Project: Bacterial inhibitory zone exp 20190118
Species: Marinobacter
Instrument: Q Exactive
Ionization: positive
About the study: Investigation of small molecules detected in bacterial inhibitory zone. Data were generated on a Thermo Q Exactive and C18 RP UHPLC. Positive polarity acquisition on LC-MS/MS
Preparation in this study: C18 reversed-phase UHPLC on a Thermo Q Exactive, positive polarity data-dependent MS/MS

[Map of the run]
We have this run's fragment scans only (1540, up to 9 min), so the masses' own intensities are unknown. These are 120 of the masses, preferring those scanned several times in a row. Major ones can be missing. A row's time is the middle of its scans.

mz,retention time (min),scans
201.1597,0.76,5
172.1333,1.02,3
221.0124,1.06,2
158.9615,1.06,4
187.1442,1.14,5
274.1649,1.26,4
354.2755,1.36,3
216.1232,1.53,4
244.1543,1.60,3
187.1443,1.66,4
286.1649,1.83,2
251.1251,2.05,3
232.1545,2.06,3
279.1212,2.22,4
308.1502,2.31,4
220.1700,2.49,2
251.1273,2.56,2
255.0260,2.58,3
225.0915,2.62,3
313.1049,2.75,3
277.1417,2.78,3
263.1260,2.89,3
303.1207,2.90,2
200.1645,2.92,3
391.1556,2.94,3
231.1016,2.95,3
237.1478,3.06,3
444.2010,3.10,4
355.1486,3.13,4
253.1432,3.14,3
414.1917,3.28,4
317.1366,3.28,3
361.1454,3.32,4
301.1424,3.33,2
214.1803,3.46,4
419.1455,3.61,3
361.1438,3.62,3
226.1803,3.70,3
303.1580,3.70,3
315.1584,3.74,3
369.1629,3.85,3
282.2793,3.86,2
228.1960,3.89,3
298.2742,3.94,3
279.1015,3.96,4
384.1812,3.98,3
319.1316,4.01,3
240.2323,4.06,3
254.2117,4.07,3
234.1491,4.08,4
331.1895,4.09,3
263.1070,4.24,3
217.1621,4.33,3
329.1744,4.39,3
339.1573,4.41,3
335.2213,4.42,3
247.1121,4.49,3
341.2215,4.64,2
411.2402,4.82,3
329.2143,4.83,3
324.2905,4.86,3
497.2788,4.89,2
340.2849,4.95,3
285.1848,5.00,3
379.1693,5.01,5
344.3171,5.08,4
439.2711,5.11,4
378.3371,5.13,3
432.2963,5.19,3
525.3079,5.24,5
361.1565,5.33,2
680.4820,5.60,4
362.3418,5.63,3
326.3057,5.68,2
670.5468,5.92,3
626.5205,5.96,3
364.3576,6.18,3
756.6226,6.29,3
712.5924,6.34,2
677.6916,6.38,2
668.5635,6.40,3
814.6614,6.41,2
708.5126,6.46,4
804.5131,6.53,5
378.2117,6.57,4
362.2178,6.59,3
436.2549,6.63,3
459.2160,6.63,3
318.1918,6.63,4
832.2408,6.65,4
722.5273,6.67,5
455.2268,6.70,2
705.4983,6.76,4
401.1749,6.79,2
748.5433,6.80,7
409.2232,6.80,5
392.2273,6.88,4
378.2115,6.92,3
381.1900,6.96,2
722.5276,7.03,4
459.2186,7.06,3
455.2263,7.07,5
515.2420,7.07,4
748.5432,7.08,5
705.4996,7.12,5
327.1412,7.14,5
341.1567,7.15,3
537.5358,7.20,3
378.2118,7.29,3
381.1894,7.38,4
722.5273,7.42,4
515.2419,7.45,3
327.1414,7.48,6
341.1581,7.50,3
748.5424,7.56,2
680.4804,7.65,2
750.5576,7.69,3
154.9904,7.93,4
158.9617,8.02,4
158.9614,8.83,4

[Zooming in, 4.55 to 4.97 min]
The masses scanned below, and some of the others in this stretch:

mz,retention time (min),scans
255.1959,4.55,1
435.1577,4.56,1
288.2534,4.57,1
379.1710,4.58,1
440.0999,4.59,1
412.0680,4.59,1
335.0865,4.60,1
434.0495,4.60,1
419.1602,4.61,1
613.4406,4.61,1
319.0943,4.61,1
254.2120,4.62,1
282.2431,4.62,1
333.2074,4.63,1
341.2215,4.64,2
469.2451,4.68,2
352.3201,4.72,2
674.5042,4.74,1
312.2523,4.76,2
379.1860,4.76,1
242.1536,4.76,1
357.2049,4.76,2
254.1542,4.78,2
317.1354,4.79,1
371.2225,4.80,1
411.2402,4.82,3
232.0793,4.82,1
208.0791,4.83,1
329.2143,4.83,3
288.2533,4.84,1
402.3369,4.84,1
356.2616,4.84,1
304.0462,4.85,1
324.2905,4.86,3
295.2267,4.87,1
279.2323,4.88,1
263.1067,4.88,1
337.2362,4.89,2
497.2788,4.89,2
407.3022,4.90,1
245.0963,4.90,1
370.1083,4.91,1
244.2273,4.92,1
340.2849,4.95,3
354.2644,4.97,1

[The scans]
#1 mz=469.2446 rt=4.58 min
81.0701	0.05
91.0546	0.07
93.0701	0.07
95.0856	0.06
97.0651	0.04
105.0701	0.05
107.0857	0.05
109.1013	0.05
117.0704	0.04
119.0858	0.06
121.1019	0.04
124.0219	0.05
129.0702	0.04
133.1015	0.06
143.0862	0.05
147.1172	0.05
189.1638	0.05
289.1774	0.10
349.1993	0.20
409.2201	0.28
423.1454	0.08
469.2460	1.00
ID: Tentative formulas, best first: C24H37O9+, score 0.18. Fragments with one fitting formula: 147.1172 C11H15+, 143.0862 C11H11+, 133.1015 C10H13+, 129.0702 C10H9+, 121.1019 C9H13+, 119.0858 C9H11+, 117.0704 C9H9+, 109.1013 C8H13+, 107.0857 C8H11+, 105.0701 C8H9+, 95.0856 C7H11+, 93.0701 C7H9+, 91.0546 C7H7+, 81.0701 C6H9+. Commonly read as 91.0546 (benzyl or tropylium), though other structures fit.

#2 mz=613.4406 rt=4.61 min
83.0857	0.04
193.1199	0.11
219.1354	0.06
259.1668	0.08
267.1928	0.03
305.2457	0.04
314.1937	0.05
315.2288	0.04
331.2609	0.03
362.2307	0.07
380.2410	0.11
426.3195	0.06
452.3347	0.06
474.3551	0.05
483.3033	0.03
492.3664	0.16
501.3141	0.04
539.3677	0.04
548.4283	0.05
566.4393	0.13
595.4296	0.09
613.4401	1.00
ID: Tentative formulas, best first: C33H61N2O8+, score 0.41. Neutral losses: H2O to 595.4296. Fragments with one fitting formula: 83.0857 C6H11+.

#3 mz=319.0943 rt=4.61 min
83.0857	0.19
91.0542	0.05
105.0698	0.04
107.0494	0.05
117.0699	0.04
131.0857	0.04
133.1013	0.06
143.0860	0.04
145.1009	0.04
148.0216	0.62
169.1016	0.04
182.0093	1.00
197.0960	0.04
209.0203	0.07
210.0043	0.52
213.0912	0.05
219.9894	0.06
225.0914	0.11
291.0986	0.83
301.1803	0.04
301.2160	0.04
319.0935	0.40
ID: Likely formula C16H18N2OS2 ([M+H]+, ion C16H19N2OS2+).
Assigned peaks: m/z 83.0857 C6H11+; m/z 91.0542 C7H7+; m/z 105.0698 C8H9+; m/z 107.0494 C7H7O+; m/z 131.0857 C10H11+; m/z 133.1013 C10H13+; m/z 148.0216 C8H6NS+; m/z 182.0093 C8H8NS2+; m/z 209.0203 C9H9N2S2+; m/z 210.0043 C9H8NOS2+; m/z 219.9894 C10H6NOS2+; m/z 291.0986 C15H19N2S2+; m/z 319.0935 C16H19N2OS2+ precursor

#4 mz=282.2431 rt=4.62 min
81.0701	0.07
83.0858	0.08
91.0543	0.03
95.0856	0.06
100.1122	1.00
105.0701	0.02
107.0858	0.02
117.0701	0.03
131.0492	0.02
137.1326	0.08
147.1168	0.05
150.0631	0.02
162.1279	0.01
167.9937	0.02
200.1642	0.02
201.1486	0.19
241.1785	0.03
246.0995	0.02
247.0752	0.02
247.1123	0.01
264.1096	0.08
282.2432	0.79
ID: Ion formula probably C17H32NO2+.
Assigned peaks: m/z 81.0701 C6H9+; m/z 83.0858 C6H11+; m/z 95.0856 C7H11+; m/z 100.1122 C6H14N+; m/z 137.1326 C10H17+; m/z 147.1168 C11H15+; m/z 282.2432 C17H32NO2+ precursor

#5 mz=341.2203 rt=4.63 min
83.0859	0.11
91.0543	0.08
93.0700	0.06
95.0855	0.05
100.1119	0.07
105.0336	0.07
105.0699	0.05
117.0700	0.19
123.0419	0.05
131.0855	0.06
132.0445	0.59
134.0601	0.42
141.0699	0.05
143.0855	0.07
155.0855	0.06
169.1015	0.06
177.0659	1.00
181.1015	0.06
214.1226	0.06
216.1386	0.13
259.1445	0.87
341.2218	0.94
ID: Ion formula probably C21H29N2O2+. A better scan would help confirm this.
Assigned peaks: m/z 83.0859 C6H11+; m/z 91.0543 C7H7+; m/z 93.0700 C7H9+; m/z 95.0855 C7H11+; m/z 100.1119 C6H14N+; m/z 105.0336 C7H5O+; m/z 105.0699 C8H9+; m/z 117.0700 C9H9+; m/z 131.0855 C10H11+; m/z 132.0445 C8H6NO+; m/z 134.0601 C8H8NO+; m/z 141.0699 C11H9+; m/z 143.0855 C11H11+; m/z 155.0855 C12H11+; m/z 169.1015 C13H13+; m/z 177.0659 C9H9N2O2+; m/z 181.1015 C14H13+; m/z 214.1226 C14H16NO+; m/z 216.1386 C14H18NO+; m/z 259.1445 C15H19N2O2+; m/z 341.2218 C21H29N2O2+ precursor

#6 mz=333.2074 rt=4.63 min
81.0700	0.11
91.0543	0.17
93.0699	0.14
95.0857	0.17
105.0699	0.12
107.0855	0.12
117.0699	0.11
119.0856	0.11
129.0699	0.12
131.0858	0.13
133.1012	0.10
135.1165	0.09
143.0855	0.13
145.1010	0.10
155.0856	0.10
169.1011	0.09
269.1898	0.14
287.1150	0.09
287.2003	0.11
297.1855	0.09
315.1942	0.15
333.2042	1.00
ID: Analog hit: a known compound | CC1(C(=O)O)CCCC2(C)C1CCC13CC(CCC21)C1(CO)OC31 | [M+H-H2O]+ | delta +15.9949 | +O. 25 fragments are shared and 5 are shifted. Ion formula C20H29O4+. The link is tentative.
Assigned peaks: m/z 81.0700 C6H9+; m/z 91.0543 C7H7+; m/z 93.0699 C7H9+; m/z 95.0857 C7H11+; m/z 105.0699 C8H9+; m/z 107.0855 C8H11+; m/z 117.0699 C9H9+; m/z 119.0856 C9H11+; m/z 129.0699 C10H9+; m/z 131.0858 C10H11+; m/z 133.1012 C10H13+; m/z 135.1165 C10H15+; m/z 143.0855 C11H11+; m/z 145.1010 C11H13+; m/z 155.0856 C12H11+; m/z 169.1011 C13H13+; m/z 269.1898 C19H25O+; m/z 287.2003 C19H27O2+; m/z 297.1855 C20H25O2+; m/z 315.1942 C20H27O3+; m/z 333.2042 C20H29O4+ precursor

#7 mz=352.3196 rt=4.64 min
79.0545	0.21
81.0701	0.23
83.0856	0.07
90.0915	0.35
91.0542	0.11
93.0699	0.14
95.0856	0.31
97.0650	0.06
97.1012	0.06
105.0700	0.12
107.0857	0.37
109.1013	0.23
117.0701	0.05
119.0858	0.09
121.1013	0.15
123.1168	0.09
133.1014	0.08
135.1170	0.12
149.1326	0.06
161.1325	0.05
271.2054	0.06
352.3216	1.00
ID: Ion formula probably C22H42NO2+.
Assigned peaks: m/z 79.0545 C6H7+; m/z 81.0701 C6H9+; m/z 83.0856 C6H11+; m/z 90.0915 C4H12NO+; m/z 91.0542 C7H7+; m/z 93.0699 C7H9+; m/z 95.0856 C7H11+; m/z 97.0650 C6H9O+; m/z 97.1012 C7H13+; m/z 105.0700 C8H9+; m/z 107.0857 C8H11+; m/z 109.1013 C8H13+; m/z 117.0701 C9H9+; m/z 119.0858 C9H11+; m/z 121.1013 C9H13+; m/z 123.1168 C9H15+; m/z 133.1014 C10H13+; m/z 135.1170 C10H15+; m/z 149.1326 C11H17+; m/z 161.1325 C12H17+; m/z 352.3216 C22H42NO2+ precursor

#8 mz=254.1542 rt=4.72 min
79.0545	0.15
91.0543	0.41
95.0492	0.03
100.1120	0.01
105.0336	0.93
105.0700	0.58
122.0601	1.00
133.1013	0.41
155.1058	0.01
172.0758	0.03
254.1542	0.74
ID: [M+H]+ of C17H19NO; best candidate, uncertain: N-(2-methyl-1-phenylpropan-2-yl)benzamide, CC(C)(Cc1ccccc1)NC(=O)c1ccccc1. Class: Benzene and substituted derivatives.
Possible structures for C17H19NO [M+H]+ (probability): N-(2-methyl-1-phenylpropan-2-yl)benzamide, CC(C)(Cc1ccccc1)NC(=O)c1ccccc1: 0.60; not listed: 0.40
Assigned peaks: m/z 79.0545 C6H7+; m/z 91.0543 C7H7+; m/z 105.0336 C7H5O+; m/z 105.0700 C8H9+; m/z 122.0601 C7H8NO+; m/z 133.1013 C10H13+; m/z 254.1542 C17H20NO+ precursor

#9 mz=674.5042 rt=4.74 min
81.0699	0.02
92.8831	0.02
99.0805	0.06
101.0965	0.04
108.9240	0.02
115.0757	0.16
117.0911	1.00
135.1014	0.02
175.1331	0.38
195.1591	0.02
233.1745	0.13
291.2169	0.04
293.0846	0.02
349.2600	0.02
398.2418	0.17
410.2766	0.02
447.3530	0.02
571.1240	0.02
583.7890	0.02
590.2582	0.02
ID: [M+NH4]+ of C33H68O12; best candidate, uncertain: PPG (11), CC(O)COC(C)COC(C)COC(C)COC(C)COC(C)COC(C)COC(C)COC(C)COC(C)COC(C)CO. Class: Organooxygen compounds.
Possible structures for C33H68O12 [M+NH4]+ (probability): PPG (11), CC(O)COC(C)COC(C)COC(C)COC(C)COC(C)COC(C)COC(C)COC(C)COC(C)COC(C)CO: 0.70; not listed: 0.30
Assigned peaks: m/z 99.0805 C6H11O+; m/z 101.0965 C6H13O+; m/z 115.0757 C6H11O2+; m/z 117.0911 C6H13O2+; m/z 175.1331 C9H19O3+; m/z 233.1745 C12H25O4+

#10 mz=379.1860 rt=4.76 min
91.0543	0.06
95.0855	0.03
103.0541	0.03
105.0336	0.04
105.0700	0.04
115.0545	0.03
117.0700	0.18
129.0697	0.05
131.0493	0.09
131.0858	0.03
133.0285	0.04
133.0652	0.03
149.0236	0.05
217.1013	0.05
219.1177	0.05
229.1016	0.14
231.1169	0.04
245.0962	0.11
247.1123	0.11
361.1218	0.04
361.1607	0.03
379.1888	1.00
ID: Likely formula C22H28O4 ([M+Na]+, ion C22H28NaO4+).
Assigned peaks: m/z 91.0543 C7H7+; m/z 95.0855 C7H11+; m/z 103.0541 C8H7+; m/z 105.0336 C7H5O+; m/z 105.0700 C8H9+; m/z 115.0545 C9H7+; m/z 117.0700 C9H9+; m/z 129.0697 C10H9+; m/z 131.0493 C9H7O+; m/z 131.0858 C10H11+; m/z 133.0285 C8H5O2+; m/z 133.0652 C9H9O+; m/z 149.0236 C8H5O3+; m/z 219.1177 C17H15+; m/z 379.1888 C22H28NaO4+ precursor

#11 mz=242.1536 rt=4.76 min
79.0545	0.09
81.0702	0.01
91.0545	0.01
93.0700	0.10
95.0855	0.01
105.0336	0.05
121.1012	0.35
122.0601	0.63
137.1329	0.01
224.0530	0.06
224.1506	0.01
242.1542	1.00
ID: Composition C16H20NO+; not identified further.
Assigned peaks: m/z 79.0545 C6H7+; m/z 93.0700 C7H9+; m/z 105.0336 C7H5O+; m/z 121.1012 C9H13+; m/z 122.0601 C7H8NO+; m/z 242.1542 C16H20NO+ precursor

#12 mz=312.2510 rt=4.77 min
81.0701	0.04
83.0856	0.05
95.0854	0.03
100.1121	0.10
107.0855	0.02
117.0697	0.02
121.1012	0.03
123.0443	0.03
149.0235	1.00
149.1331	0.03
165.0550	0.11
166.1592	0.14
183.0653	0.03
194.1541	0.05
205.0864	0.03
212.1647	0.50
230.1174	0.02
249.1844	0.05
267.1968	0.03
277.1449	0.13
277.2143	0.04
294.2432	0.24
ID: Composition C18H34NO3+; not identified further.

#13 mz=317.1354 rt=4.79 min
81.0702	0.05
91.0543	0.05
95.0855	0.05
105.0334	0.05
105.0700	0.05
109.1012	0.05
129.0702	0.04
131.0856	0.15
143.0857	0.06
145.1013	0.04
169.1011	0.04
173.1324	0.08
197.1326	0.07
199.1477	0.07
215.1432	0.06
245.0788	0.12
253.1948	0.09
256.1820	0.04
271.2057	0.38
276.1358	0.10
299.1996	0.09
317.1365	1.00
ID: Ion formula probably C16H22NaO5+.
Assigned peaks: m/z 81.0702 C6H9+; m/z 91.0543 C7H7+; m/z 95.0855 C7H11+; m/z 105.0334 C7H5O+; m/z 105.0700 C8H9+; m/z 109.1012 C8H13+; m/z 129.0702 C10H9+; m/z 131.0856 C10H11+; m/z 143.0857 C11H11+; m/z 145.1013 C11H13+; m/z 169.1011 C13H13+; m/z 173.1324 C13H17+; m/z 197.1326 C15H17+; m/z 199.1477 C15H19+; m/z 215.1432 C15H19O+; m/z 317.1365 C16H22NaO5+ precursor

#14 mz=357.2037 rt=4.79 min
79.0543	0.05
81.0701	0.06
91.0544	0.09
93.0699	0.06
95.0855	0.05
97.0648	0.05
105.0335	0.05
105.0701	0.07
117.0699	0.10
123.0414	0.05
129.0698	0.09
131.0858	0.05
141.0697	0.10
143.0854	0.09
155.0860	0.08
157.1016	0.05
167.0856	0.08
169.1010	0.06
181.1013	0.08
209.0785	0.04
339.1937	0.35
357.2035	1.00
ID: Comes out with scan 10, and together they fit one molecule, C22H28O4, as [M+Na]+ there and [M+H]+ here. So this ion is probably C22H29O4+.
Assigned peaks: m/z 79.0543 C6H7+; m/z 81.0701 C6H9+; m/z 91.0544 C7H7+; m/z 93.0699 C7H9+; m/z 95.0855 C7H11+; m/z 97.0648 C6H9O+; m/z 105.0335 C7H5O+; m/z 105.0701 C8H9+; m/z 117.0699 C9H9+; m/z 129.0698 C10H9+; m/z 131.0858 C10H11+; m/z 141.0697 C11H9+; m/z 143.0854 C11H11+; m/z 155.0860 C12H11+; m/z 157.1016 C12H13+; m/z 167.0856 C13H11+; m/z 169.1010 C13H13+; m/z 181.1013 C14H13+; m/z 339.1937 C22H27O3+; m/z 357.2035 C22H29O4+ precursor

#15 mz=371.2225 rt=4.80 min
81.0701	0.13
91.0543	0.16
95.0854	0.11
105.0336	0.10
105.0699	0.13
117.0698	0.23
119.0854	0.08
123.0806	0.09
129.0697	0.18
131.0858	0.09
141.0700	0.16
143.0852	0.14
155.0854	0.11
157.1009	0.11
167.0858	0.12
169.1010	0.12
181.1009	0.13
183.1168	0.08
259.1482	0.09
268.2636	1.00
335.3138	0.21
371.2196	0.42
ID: Ion formula probably C23H31O4+.
Assigned peaks: m/z 81.0701 C6H9+; m/z 91.0543 C7H7+; m/z 95.0854 C7H11+; m/z 105.0336 C7H5O+; m/z 105.0699 C8H9+; m/z 117.0698 C9H9+; m/z 119.0854 C9H11+; m/z 123.0806 C8H11O+; m/z 129.0697 C10H9+; m/z 131.0858 C10H11+; m/z 141.0700 C11H9+; m/z 143.0852 C11H11+; m/z 155.0854 C12H11+; m/z 157.1009 C12H13+; m/z 167.0858 C13H11+; m/z 169.1010 C13H13+; m/z 181.1009 C14H13+; m/z 183.1168 C14H15+; m/z 259.1482 C20H19+; m/z 371.2196 C23H31O4+ precursor

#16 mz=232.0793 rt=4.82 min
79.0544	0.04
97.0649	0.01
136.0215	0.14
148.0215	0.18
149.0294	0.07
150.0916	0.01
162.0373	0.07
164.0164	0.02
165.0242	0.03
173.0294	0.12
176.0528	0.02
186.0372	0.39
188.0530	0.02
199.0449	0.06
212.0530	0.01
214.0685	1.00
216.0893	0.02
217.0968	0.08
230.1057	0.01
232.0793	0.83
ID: Composition C13H14NOS+; not identified further. Class: Benzothiazoles.
Assigned peaks: m/z 136.0215 C7H6NS+; m/z 148.0215 C8H6NS+; m/z 162.0373 C9H8NS+; m/z 186.0372 C11H8NS+; m/z 214.0685 C13H12NS+; m/z 232.0793 C13H14NOS+ precursor

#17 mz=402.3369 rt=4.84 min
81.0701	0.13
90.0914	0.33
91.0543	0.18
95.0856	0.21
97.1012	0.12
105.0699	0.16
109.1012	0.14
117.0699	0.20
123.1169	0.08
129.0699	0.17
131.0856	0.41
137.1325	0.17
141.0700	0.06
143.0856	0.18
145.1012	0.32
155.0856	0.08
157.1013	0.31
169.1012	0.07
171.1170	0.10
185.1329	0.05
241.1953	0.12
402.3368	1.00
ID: Likely formula C26H43NO2 ([M+H]+, ion C26H44NO2+).
Assigned peaks: m/z 81.0701 C6H9+; m/z 90.0914 C4H12NO+; m/z 91.0543 C7H7+; m/z 95.0856 C7H11+; m/z 97.1012 C7H13+; m/z 105.0699 C8H9+; m/z 109.1012 C8H13+; m/z 117.0699 C9H9+; m/z 123.1169 C9H15+; m/z 129.0699 C10H9+; m/z 131.0856 C10H11+; m/z 137.1325 C10H17+; m/z 141.0700 C11H9+; m/z 143.0856 C11H11+; m/z 145.1012 C11H13+; m/z 155.0856 C12H11+; m/z 157.1013 C12H13+; m/z 169.1012 C13H13+; m/z 171.1170 C13H15+; m/z 185.1329 C14H17+; m/z 241.1953 C18H25+; m/z 402.3368 C26H44NO2+ precursor

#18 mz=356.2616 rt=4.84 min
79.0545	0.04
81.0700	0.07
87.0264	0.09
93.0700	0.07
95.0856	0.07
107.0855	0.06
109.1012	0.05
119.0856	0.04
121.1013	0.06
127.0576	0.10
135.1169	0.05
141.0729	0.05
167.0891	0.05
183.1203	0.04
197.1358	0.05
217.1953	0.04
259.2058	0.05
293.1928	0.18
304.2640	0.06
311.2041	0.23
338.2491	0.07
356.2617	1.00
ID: Ion formula probably C20H38NO2S+.
Assigned peaks: m/z 79.0545 C6H7+; m/z 81.0700 C6H9+; m/z 87.0264 C4H7S+; m/z 93.0700 C7H9+; m/z 95.0856 C7H11+; m/z 107.0855 C8H11+; m/z 109.1012 C8H13+; m/z 119.0856 C9H11+; m/z 121.1013 C9H13+; m/z 127.0576 C7H11S+; m/z 135.1169 C10H15+; m/z 141.0729 C8H13S+; m/z 167.0891 C10H15S+; m/z 183.1203 C11H19S+; m/z 197.1358 C12H21S+; m/z 217.1953 C16H25+; m/z 259.2058 C18H27O+; m/z 293.1928 C18H29OS+; m/z 304.2640 C20H34NO+; m/z 311.2041 C18H31O2S+; m/z 338.2491 C20H36NOS+; m/z 356.2617 C20H38NO2S+ precursor

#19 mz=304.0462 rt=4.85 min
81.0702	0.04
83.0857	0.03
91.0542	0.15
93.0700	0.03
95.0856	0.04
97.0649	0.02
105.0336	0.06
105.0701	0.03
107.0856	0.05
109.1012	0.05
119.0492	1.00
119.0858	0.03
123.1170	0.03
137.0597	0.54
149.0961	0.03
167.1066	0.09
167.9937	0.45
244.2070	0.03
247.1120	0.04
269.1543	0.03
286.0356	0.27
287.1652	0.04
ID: Likely formula C15H13NO2S2 ([M+H]+, ion C15H14NO2S2+). Class: Benzothiazoles.
Assigned peaks: m/z 81.0702 C6H9+; m/z 91.0542 C7H7+; m/z 105.0336 C7H5O+; m/z 119.0492 C8H7O+; m/z 137.0597 C8H9O2+; m/z 167.9937 C7H6NS2+; m/z 286.0356 C15H12NOS2+

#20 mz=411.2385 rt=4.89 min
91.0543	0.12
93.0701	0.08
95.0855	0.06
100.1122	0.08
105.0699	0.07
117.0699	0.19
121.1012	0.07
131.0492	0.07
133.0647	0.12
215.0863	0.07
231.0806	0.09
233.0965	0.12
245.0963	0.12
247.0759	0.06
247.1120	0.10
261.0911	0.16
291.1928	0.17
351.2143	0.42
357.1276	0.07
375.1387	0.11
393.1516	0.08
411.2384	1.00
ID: Fragments with one fitting formula: 121.1012 C9H13+, 117.0699 C9H9+, 105.0699 C8H9+, 100.1122 C6H14N+, 95.0855 C7H11+, 93.0701 C7H9+, 91.0543 C7H7+. Commonly read as 91.0543 (benzyl or tropylium), though other structures fit.

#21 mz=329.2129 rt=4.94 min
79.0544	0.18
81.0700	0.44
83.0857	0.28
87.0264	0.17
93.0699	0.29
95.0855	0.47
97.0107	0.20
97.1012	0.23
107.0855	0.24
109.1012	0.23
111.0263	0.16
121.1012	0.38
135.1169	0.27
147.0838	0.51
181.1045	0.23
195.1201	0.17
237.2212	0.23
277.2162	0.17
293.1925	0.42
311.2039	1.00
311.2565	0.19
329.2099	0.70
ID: Tentative formulas, best first: C18H33O3S+, score 0.29. Neutral losses: H2O to 311.2039, 2 H2O to 293.1925. Fragments with one fitting formula: 135.1169 C10H15+, 121.1012 C9H13+, 109.1012 C8H13+, 107.0855 C8H11+, 97.1012 C7H13+, 95.0855 C7H11+, 93.0699 C7H9+, 83.0857 C6H11+, 81.0700 C6H9+, 79.0544 C6H7+.

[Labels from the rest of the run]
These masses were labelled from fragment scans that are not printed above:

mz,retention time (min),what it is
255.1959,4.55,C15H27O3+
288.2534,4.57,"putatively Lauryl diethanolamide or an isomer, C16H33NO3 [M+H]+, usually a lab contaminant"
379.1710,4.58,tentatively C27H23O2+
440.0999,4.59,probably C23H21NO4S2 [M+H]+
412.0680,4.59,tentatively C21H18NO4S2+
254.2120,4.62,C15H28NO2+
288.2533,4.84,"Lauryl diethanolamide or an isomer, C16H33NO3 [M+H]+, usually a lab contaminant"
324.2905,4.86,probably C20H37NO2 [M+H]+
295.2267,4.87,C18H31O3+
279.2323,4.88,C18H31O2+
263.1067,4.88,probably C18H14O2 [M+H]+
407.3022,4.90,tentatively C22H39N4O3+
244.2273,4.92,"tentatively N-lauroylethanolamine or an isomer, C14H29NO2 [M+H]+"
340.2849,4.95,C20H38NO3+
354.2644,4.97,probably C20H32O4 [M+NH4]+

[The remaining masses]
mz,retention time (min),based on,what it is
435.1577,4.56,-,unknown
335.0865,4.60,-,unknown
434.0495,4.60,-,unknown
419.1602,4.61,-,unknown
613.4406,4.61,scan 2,unknown
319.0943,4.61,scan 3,probably C16H18N2OS2 [M+H]+
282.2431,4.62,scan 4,tentatively C17H32NO2+
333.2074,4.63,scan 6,C20H29O4+
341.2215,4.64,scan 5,tentatively C21H29N2O2+
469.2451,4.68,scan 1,unknown
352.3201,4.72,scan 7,tentatively C22H42NO2+
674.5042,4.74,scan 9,"tentatively PPG (11), C33H68O12 [M+NH4]+, usually a lab contaminant"
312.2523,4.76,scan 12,probably C18H34NO3+
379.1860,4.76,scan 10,probably C22H28O4 [M+Na]+
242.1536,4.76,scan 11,C16H20NO+
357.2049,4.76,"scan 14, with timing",probably [M+H]+ of the molecule that gives 379.1860 (C22H28O4)
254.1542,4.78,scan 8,"tentatively N-(2-methyl-1-phenylpropan-2-yl)benzamide, C17H19NO [M+H]+"
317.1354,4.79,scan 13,tentatively C16H22NaO5+
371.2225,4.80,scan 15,tentatively C23H31O4+
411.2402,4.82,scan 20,unknown
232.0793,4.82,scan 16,C13H14NOS+
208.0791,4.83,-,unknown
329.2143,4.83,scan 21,unknown
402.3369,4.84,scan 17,probably C26H43NO2 [M+H]+
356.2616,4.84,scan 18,tentatively C20H38NO2S+
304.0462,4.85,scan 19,probably C15H13NO2S2 [M+H]+
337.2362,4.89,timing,probably [M+H]+ of the molecule that gives 354.2644 (C20H32O4)
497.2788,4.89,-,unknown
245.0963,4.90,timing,probably [M+H-H2O]+ of the molecule that gives 263.1067 (C18H14O2)
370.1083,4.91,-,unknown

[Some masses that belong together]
- At 4.76 min, 2 masses probably come from one molecule, C22H28O4: 379.1860 [M+Na]+ and 357.2049 [M+H]+.
- At 4.88 min, 2 masses probably come from one molecule, C18H14O2: 263.1067 [M+H]+ and 245.0963 [M+H-H2O]+.
- At 4.97 min, 2 masses probably come from one molecule, C20H32O4: 354.2644 [M+NH4]+ and 337.2362 [M+H]+.